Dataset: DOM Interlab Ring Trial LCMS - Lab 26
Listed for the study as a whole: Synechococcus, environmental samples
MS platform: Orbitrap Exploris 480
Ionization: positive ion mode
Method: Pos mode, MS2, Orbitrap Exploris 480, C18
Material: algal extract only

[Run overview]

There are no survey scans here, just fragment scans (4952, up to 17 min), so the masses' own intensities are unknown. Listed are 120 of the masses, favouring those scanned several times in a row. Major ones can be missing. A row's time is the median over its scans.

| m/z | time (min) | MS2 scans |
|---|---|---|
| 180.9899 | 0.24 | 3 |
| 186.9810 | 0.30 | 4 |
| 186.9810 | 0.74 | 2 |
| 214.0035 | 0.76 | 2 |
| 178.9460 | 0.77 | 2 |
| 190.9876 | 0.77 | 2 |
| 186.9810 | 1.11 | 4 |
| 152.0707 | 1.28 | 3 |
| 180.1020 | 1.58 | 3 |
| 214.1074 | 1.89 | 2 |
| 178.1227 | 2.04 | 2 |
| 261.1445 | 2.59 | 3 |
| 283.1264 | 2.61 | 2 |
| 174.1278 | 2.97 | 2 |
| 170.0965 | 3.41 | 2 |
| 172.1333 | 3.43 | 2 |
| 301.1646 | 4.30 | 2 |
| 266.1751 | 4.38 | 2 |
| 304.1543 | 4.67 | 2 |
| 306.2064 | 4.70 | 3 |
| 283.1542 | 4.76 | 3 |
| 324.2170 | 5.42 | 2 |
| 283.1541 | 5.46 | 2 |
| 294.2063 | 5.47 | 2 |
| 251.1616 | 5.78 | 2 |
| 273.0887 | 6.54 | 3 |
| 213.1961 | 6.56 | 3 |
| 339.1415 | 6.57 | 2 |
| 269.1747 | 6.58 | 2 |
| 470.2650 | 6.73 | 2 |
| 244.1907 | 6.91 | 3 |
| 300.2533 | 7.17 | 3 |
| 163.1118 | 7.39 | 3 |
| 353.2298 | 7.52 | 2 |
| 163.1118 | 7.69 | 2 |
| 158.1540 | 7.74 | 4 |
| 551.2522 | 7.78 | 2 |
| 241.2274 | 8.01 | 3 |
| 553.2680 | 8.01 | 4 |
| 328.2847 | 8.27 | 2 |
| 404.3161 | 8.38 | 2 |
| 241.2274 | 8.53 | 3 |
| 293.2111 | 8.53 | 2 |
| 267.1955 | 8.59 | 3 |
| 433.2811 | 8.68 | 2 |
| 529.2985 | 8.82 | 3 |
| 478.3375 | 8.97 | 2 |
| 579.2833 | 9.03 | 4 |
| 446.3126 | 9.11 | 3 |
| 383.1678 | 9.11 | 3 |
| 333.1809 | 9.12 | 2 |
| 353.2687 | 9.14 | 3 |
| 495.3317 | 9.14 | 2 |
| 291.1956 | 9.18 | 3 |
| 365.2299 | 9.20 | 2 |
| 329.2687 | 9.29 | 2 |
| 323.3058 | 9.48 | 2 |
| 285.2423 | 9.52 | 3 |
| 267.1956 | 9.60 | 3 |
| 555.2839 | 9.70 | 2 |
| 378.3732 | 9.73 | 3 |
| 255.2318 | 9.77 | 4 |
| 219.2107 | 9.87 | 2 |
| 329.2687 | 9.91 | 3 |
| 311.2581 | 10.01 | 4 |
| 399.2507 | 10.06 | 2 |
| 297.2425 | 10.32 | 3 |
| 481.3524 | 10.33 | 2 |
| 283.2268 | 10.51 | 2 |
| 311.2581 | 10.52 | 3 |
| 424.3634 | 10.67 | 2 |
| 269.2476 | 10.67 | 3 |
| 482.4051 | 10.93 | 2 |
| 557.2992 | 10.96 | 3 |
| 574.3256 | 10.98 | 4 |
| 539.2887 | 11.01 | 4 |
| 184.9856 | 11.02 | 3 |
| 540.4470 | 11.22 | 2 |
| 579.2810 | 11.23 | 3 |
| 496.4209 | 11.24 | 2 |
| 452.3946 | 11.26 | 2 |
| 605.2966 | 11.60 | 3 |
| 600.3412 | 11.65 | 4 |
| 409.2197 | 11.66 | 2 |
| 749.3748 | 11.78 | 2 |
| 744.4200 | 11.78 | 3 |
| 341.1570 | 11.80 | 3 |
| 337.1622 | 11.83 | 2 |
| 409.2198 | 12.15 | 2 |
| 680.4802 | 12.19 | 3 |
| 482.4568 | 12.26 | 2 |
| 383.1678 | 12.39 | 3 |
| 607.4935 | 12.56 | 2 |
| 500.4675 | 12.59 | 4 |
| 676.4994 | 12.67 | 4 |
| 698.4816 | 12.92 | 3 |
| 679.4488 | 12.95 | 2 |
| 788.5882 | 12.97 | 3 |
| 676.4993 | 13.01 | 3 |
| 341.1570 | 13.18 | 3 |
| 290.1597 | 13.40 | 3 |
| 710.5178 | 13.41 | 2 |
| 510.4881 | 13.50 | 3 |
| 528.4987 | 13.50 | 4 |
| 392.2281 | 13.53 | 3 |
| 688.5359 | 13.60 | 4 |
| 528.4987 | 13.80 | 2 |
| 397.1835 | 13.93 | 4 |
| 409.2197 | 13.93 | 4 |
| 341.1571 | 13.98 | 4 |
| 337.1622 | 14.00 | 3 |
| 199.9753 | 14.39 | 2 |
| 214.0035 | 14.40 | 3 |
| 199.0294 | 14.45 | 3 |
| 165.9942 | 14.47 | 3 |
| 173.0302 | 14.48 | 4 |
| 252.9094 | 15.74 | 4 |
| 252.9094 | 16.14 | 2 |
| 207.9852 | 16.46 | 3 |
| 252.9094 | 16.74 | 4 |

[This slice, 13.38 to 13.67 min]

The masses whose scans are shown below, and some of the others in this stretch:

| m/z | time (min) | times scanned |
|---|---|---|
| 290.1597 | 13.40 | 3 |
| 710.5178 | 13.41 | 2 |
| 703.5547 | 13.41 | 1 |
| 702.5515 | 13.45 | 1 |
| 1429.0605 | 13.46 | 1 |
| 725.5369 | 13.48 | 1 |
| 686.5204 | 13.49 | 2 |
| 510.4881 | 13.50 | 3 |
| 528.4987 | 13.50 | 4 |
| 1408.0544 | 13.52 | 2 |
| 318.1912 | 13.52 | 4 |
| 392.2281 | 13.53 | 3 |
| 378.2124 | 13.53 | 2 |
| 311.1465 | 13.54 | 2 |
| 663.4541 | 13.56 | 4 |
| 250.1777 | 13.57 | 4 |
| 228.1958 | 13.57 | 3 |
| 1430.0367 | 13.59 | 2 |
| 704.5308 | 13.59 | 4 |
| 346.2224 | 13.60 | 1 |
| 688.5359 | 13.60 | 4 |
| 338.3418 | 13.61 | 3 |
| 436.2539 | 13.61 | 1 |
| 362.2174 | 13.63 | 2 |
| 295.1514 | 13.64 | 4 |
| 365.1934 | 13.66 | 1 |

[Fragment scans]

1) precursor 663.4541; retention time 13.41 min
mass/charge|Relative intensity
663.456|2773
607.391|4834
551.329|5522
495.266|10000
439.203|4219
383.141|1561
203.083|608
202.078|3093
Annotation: Tris(2,4-di-tert-butylphenyl)phosphate, C42H63O4P, [M+H]+, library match (level 2). SMILES CC(C)(C)c1ccc(OP(=O)(Oc2ccc(C(C)(C)C)cc2C(C)(C)C)Oc2ccc(C(C)(C)C)cc2C(C)(C)C)c(C(C)(C)C)c1 Isomers are not excluded. Belongs to Organic phosphoric acids and derivatives.
Peak formulas, by exact mass: 383.141 C22H24O4P+ | 439.203 C26H32O4P+ | 495.266 C30H40O4P+ | 551.329 C34H48O4P+ | 607.391 C38H56O4P+ | 663.456 precursor

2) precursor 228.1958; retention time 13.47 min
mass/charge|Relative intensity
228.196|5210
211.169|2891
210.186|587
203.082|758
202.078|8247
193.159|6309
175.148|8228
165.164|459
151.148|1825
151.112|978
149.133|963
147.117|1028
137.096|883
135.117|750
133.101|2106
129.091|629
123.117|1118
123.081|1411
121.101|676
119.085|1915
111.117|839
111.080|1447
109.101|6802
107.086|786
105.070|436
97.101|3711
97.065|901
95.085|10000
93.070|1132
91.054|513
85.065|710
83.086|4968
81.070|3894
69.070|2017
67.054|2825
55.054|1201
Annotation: Ion formula C13H26NO2+; adduct and structure open. Estimated probability 1.00.
Peak formulas, by exact mass: 55.054 C4H7+ | 67.054 C5H7+ | 69.070 C5H9+ | 81.070 C6H9+ | 83.086 C6H11+ | 85.065 C5H9O+ | 91.054 C7H7+ | 93.070 C7H9+ | 95.085 C7H11+ | 97.065 C6H9O+ | 97.101 C7H13+ | 105.070 C8H9+ | 107.086 C8H11+ | 109.101 C8H13+ | 111.080 C7H11O+ | 111.117 C8H15+ | 119.085 C9H11+ | 121.101 C9H13+ | 123.081 C8H11O+ | 123.117 C9H15+ | 129.091 C7H13O2+ | 133.101 C10H13+ | 135.117 C10H15+ | 147.117 C11H15+ | 149.133 C11H17+ | 151.112 C10H15O+ | 151.148 C11H19+ | 165.164 C12H21+ | 175.148 C13H19+ | 193.159 C13H21O+ | 210.186 C13H24NO+ | 211.169 C13H23O2+ | 228.196 precursor

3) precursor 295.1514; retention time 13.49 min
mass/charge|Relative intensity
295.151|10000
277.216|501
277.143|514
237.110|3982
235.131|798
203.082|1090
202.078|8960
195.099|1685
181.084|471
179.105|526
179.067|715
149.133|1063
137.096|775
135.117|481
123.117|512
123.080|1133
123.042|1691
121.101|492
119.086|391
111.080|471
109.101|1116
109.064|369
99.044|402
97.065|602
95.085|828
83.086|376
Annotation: Likely magnesium adduct ion: MgC16H24O2Na+. Estimated probability 0.56.

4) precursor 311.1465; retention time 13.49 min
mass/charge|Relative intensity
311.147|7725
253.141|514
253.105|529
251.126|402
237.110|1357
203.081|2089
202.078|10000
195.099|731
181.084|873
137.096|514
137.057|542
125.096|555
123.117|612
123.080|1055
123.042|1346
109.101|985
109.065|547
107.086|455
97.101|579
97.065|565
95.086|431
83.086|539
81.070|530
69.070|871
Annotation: Best ion formula, uncertain: C14H24NaO6+.

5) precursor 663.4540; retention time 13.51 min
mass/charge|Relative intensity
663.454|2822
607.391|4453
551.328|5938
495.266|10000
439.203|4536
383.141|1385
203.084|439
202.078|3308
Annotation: Tris(2,4-di-tert-butylphenyl)phosphate, C42H63O4P, [M+H]+, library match (level 2). SMILES c1(C(C)(C)C)ccc(OP(=O)(Oc2ccc(C(C)(C)C)cc2C(C)(C)C)Oc2ccc(C(C)(C)C)cc2C(C)(C)C)c(C(C)(C)C)c1. (Organic acids and derivatives > Organic phosphoric acids and derivatives).
Peak formulas, by exact mass: 383.141 C22H24O4P+ | 439.203 C26H32O4P+ | 495.266 C30H40O4P+ | 551.328 C34H48O4P+ | 607.391 C38H56O4P+ | 663.454 precursor

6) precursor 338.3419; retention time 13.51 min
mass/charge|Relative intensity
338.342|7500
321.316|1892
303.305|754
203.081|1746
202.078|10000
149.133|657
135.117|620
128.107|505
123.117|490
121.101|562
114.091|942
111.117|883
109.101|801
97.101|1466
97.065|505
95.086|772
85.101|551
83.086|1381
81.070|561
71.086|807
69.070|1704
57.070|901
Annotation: Ion formula C22H44NO+; adduct and structure open.

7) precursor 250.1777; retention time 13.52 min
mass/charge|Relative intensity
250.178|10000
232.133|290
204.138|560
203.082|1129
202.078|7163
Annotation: Ion formula C13H25NNaO2+; adduct and structure open. This ion alone may not settle the call.

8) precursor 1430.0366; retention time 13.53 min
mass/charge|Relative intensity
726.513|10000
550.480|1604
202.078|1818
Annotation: Ion formula C76H146N2NaO20+; adduct and structure open. This ion alone may not settle the call. Much of the strong signal is not assigned to this ion.

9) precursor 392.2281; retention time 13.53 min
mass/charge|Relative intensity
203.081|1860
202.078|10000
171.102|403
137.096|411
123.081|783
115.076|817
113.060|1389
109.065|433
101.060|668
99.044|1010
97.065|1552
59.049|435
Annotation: Best ion formula, uncertain: C18H34NO8+. This ion alone may not settle the call. Estimated probability 0.72.
Peak formulas, by exact mass: 59.049 C3H7O+ | 97.065 C6H9O+ | 99.044 C5H7O2+ | 101.060 C5H9O2+ | 109.065 C7H9O+ | 113.060 C6H9O2+ | 115.076 C6H11O2+ | 123.081 C8H11O+ | 137.096 C9H13O+ | 171.102 C9H15O3+

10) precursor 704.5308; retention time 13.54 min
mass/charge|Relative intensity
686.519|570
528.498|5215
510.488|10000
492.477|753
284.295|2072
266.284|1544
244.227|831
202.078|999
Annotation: [M+H]+ of C38H73NO10; a weak lead is Alpha-Galactouronosylceramide II, CCCCCCCCCCCCCCCC(O)C(COC1OC(C(=O)O)C(O)C(O)C1O)NC(=O)C(O)CCCCCCCCCCCC or something close to it. Estimated probability 0.69. Likely class: Sphingolipids.
Peak formulas, by exact mass: 244.227 C14H30NO2+ | 266.284 C18H36N+ | 284.295 C18H38NO+ | 492.477 C32H62NO2+ | 510.488 C32H64NO3+ | 528.498 C32H66NO4+ | 686.519 C38H72NO9+

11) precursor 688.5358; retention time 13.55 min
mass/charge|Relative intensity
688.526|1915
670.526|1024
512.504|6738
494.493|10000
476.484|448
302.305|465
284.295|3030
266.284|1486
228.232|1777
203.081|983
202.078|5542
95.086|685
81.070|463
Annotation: [M+H]+ of C38H73NO9; a weak lead is alpha-glucuronyl ceramide, CCCCCCCCCCCCCCCC(O)C(COC1OC(C(=O)O)C(O)C(O)C1O)NC(=O)CCCCCCCCCCCCC or something close to it. Estimated probability 0.59. Likely class: Sphingolipids.
Peak formulas, by exact mass: 81.070 C6H9+ | 95.086 C7H11+ | 228.232 C14H30NO+ | 266.284 C18H36N+ | 284.295 C18H38NO+ | 302.305 C18H40NO2+ | 494.493 C32H64NO2+ | 512.504 C32H66NO3+ | 670.526 C38H72NO8+

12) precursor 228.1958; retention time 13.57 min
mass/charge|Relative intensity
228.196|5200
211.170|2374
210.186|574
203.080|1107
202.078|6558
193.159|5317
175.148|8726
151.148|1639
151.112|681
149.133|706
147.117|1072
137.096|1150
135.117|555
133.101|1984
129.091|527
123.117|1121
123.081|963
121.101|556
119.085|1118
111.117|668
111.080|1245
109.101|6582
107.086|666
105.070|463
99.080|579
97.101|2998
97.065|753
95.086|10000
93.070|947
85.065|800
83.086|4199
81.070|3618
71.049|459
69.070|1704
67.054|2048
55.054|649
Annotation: Ion formula C13H26NO2+; adduct and structure open. Estimated probability 1.00. Likely class: Fatty Acyls.
Peak formulas, by exact mass: 55.054 C4H7+ | 67.054 C5H7+ | 69.070 C5H9+ | 71.049 C4H7O+ | 81.070 C6H9+ | 83.086 C6H11+ | 85.065 C5H9O+ | 93.070 C7H9+ | 95.086 C7H11+ | 97.065 C6H9O+ | 97.101 C7H13+ | 99.080 C6H11O+ | 105.070 C8H9+ | 107.086 C8H11+ | 109.101 C8H13+ | 111.080 C7H11O+ | 111.117 C8H15+ | 119.085 C9H11+ | 121.101 C9H13+ | 123.081 C8H11O+ | 123.117 C9H15+ | 129.091 C7H13O2+ | 133.101 C10H13+ | 135.117 C10H15+ | 147.117 C11H15+ | 149.133 C11H17+ | 151.112 C10H15O+ | 151.148 C11H19+ | 175.148 C13H19+ | 193.159 C13H21O+ | 210.186 C13H24NO+ | 211.170 C13H23O2+ | 228.196 precursor

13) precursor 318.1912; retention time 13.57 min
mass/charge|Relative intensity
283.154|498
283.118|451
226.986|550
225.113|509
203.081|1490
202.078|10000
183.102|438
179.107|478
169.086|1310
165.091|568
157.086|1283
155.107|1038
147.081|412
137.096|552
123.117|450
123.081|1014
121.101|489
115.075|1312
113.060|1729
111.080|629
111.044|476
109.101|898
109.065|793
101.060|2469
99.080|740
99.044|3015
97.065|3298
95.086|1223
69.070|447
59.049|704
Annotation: Best ion formula, uncertain: C15H28NO6+. The call may need more than this one scan. Estimated probability 0.77.
Peak formulas, by exact mass: 59.049 C3H7O+ | 69.070 C5H9+ | 95.086 C7H11+ | 97.065 C6H9O+ | 99.044 C5H7O2+ | 99.080 C6H11O+ | 101.060 C5H9O2+ | 109.065 C7H9O+ | 109.101 C8H13+ | 111.044 C6H7O2+ | 111.080 C7H11O+ | 113.060 C6H9O2+ | 115.075 C6H11O2+ | 121.101 C9H13+ | 123.081 C8H11O+ | 123.117 C9H15+ | 137.096 C9H13O+ | 147.081 C10H11O+ | 155.107 C9H15O2+ | 157.086 C8H13O3+ | 165.091 C10H13O2+ | 169.086 C9H13O3+ | 183.102 C10H15O3+ | 225.113 C12H17O4+ | 283.154 C15H23O5+

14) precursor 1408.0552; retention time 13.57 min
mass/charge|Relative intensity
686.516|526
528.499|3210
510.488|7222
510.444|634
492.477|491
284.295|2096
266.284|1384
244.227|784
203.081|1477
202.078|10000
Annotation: [2M+H]+ of C38H73NO10; a weak lead is Alpha-Galactouronosylceramide II, CCCCCCCCCCCCCCCC(O)C(COC1OC(C(=O)O)C(O)C(O)C1O)NC(=O)C(O)CCCCCCCCCCCC or something close to it. Estimated probability 0.58. Likely class: Sphingolipids. This ion alone may not settle the call.
Peak formulas, by exact mass: 244.227 C14H30NO2+ | 266.284 C18H36N+ | 284.295 C18H38NO+ | 492.477 C32H62NO2+ | 510.488 C32H64NO3+

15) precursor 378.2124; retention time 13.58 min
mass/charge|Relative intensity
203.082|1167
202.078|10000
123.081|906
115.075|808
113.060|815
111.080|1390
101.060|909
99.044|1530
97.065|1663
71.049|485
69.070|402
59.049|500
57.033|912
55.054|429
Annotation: Best ion formula, uncertain: C17H32NO8+. Estimated probability 0.59.
Peak formulas, by exact mass: 55.054 C4H7+ | 57.033 C3H5O+ | 59.049 C3H7O+ | 69.070 C5H9+ | 71.049 C4H7O+ | 97.065 C6H9O+ | 99.044 C5H7O2+ | 101.060 C5H9O2+ | 111.080 C7H11O+ | 113.060 C6H9O2+ | 115.075 C6H11O2+ | 123.081 C8H11O+
Ranked candidates for C17H28O8 [M+NH4]+: 19% C(OCC(COCC1CO1)(COCC1CO1)COCC1CO1)C1CO1 | 81% not listed

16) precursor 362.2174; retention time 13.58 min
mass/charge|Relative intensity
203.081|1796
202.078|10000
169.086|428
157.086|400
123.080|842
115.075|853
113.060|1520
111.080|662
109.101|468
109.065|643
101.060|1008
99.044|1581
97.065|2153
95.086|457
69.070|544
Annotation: Best ion formula, uncertain: C17H32NO7+. This ion alone may not settle the call. Much of the strong signal is not assigned to this ion.

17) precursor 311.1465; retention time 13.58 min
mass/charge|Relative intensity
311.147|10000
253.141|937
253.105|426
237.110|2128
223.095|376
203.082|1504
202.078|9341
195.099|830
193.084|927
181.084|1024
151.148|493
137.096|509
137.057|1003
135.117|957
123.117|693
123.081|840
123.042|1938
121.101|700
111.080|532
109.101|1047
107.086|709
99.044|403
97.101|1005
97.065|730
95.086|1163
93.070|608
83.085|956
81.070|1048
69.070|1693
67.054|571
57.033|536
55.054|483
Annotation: Best ion formula, uncertain: C14H24NaO6+. Estimated probability 0.65.
Peak formulas, by exact mass: 55.054 C4H7+ | 57.033 C3H5O+ | 67.054 C5H7+ | 69.070 C5H9+ | 81.070 C6H9+ | 83.085 C6H11+ | 93.070 C7H9+ | 95.086 C7H11+ | 97.065 C6H9O+ | 97.101 C7H13+ | 99.044 C5H7O2+ | 107.086 C8H11+ | 109.101 C8H13+ | 111.080 C7H11O+ | 121.101 C9H13+ | 123.042 C5H8NaO2+ | 123.081 C8H11O+ | 123.117 C9H15+ | 135.117 C10H15+ | 137.057 C6H10NaO2+ | 137.096 C9H13O+ | 151.148 C11H19+ | 181.084 C8H14NaO3+ | 193.084 C9H14NaO3+ | 195.099 C9H16NaO3+ | 223.095 C10H16NaO4+ | 237.110 C11H18NaO4+ | 253.105 C11H18NaO5+ | 253.141 C12H22NaO4+ | 311.147 precursor

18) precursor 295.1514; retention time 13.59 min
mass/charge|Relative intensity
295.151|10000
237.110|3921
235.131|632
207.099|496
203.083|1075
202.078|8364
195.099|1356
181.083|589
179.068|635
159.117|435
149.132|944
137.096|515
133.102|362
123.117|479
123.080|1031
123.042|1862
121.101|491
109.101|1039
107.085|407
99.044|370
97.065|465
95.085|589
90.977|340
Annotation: Likely magnesium adduct ion: MgC16H24O2Na+. Estimated probability 0.56.

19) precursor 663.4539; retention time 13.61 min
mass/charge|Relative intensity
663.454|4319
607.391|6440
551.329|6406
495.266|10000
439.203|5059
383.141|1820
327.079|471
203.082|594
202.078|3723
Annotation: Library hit: Tris(2,4-di-tert-butylphenyl)phosphate; C42H63O4P; [M+H]+; CC(C)(C)c1ccc(OP(=O)(Oc2ccc(C(C)(C)C)cc2C(C)(C)C)Oc2ccc(C(C)(C)C)cc2C(C)(C)C)c(C(C)(C)C)c1. Class: Organic acids and derivatives / Organic phosphoric acids and derivatives.
Peak formulas, by exact mass: 383.141 C22H24O4P+ | 439.203 C26H32O4P+ | 495.266 C30H40O4P+ | 551.329 C34H48O4P+ | 607.391 C38H56O4P+ | 663.454 precursor

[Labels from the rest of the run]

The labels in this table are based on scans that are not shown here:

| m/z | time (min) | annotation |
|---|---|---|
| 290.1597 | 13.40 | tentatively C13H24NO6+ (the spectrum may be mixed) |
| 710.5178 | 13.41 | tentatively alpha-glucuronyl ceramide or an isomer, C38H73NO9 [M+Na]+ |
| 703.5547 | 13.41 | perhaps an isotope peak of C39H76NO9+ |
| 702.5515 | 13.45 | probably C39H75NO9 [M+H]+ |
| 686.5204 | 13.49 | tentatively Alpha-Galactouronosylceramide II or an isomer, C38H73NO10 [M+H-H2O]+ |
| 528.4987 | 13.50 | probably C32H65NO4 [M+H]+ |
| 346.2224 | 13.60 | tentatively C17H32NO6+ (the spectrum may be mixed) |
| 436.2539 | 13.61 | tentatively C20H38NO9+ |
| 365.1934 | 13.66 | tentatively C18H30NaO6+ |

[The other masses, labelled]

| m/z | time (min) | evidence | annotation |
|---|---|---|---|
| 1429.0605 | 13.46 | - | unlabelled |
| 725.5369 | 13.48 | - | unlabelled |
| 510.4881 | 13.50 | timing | probably [M+H-H2O]+ of the molecule that gives 528.4987 (C32H65NO4) |
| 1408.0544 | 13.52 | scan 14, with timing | probably [2M+H]+ of the molecule that gives 686.5204 (tentatively Alpha-Galactouronosylceramide II or an isomer) |
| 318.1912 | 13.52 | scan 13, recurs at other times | tentatively C15H28NO6+ (perhaps background, or a peak's tail) |
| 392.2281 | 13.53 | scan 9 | tentatively C18H34NO8+ |
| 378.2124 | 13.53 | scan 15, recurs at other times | tentatively C17H32NO8+ (perhaps background, or a peak's tail) |
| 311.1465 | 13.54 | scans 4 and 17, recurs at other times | tentatively C14H24NaO6+ (perhaps background, or a peak's tail) |
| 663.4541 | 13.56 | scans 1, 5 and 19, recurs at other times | putatively Tris(2,4-di-tert-butylphenyl)phosphate, C42H63O4P [M+H]+, usually a lab contaminant (perhaps background, or a peak's tail) |
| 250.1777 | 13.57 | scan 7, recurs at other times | probably C13H25NNaO2+ (perhaps background, or a peak's tail) |
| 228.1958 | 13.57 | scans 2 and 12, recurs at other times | C13H26NO2+ (perhaps background, or a peak's tail) |
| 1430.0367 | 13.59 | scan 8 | probably C76H146N2NaO20+ (the spectrum may be mixed) |
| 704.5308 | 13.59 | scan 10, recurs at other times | tentatively Alpha-Galactouronosylceramide II or an isomer, C38H73NO10 [M+H]+ (perhaps background, or a peak's tail) |
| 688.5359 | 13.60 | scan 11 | tentatively alpha-glucuronyl ceramide or an isomer, C38H73NO9 [M+H]+ |
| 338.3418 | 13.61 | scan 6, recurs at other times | probably C22H44NO+ (perhaps background, or a peak's tail) |
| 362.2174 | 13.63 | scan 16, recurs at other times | tentatively C17H32NO7+ (the spectrum may be mixed) (perhaps background, or a peak's tail) |
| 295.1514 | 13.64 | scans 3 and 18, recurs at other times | probably a magnesium adduct ion (perhaps background, or a peak's tail) |

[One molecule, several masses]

- At 13.49 min, 2 masses probably come from one molecule, tentatively Alpha-Galactouronosylceramide II or an isomer (C38H73NO10): 686.5204 [M+H-H2O]+ and 1408.0544 [2M+H]+.
- At 13.50 min, 2 masses probably come from one molecule, C32H65NO4: 528.4987 [M+H]+ and 510.4881 [M+H-H2O]+.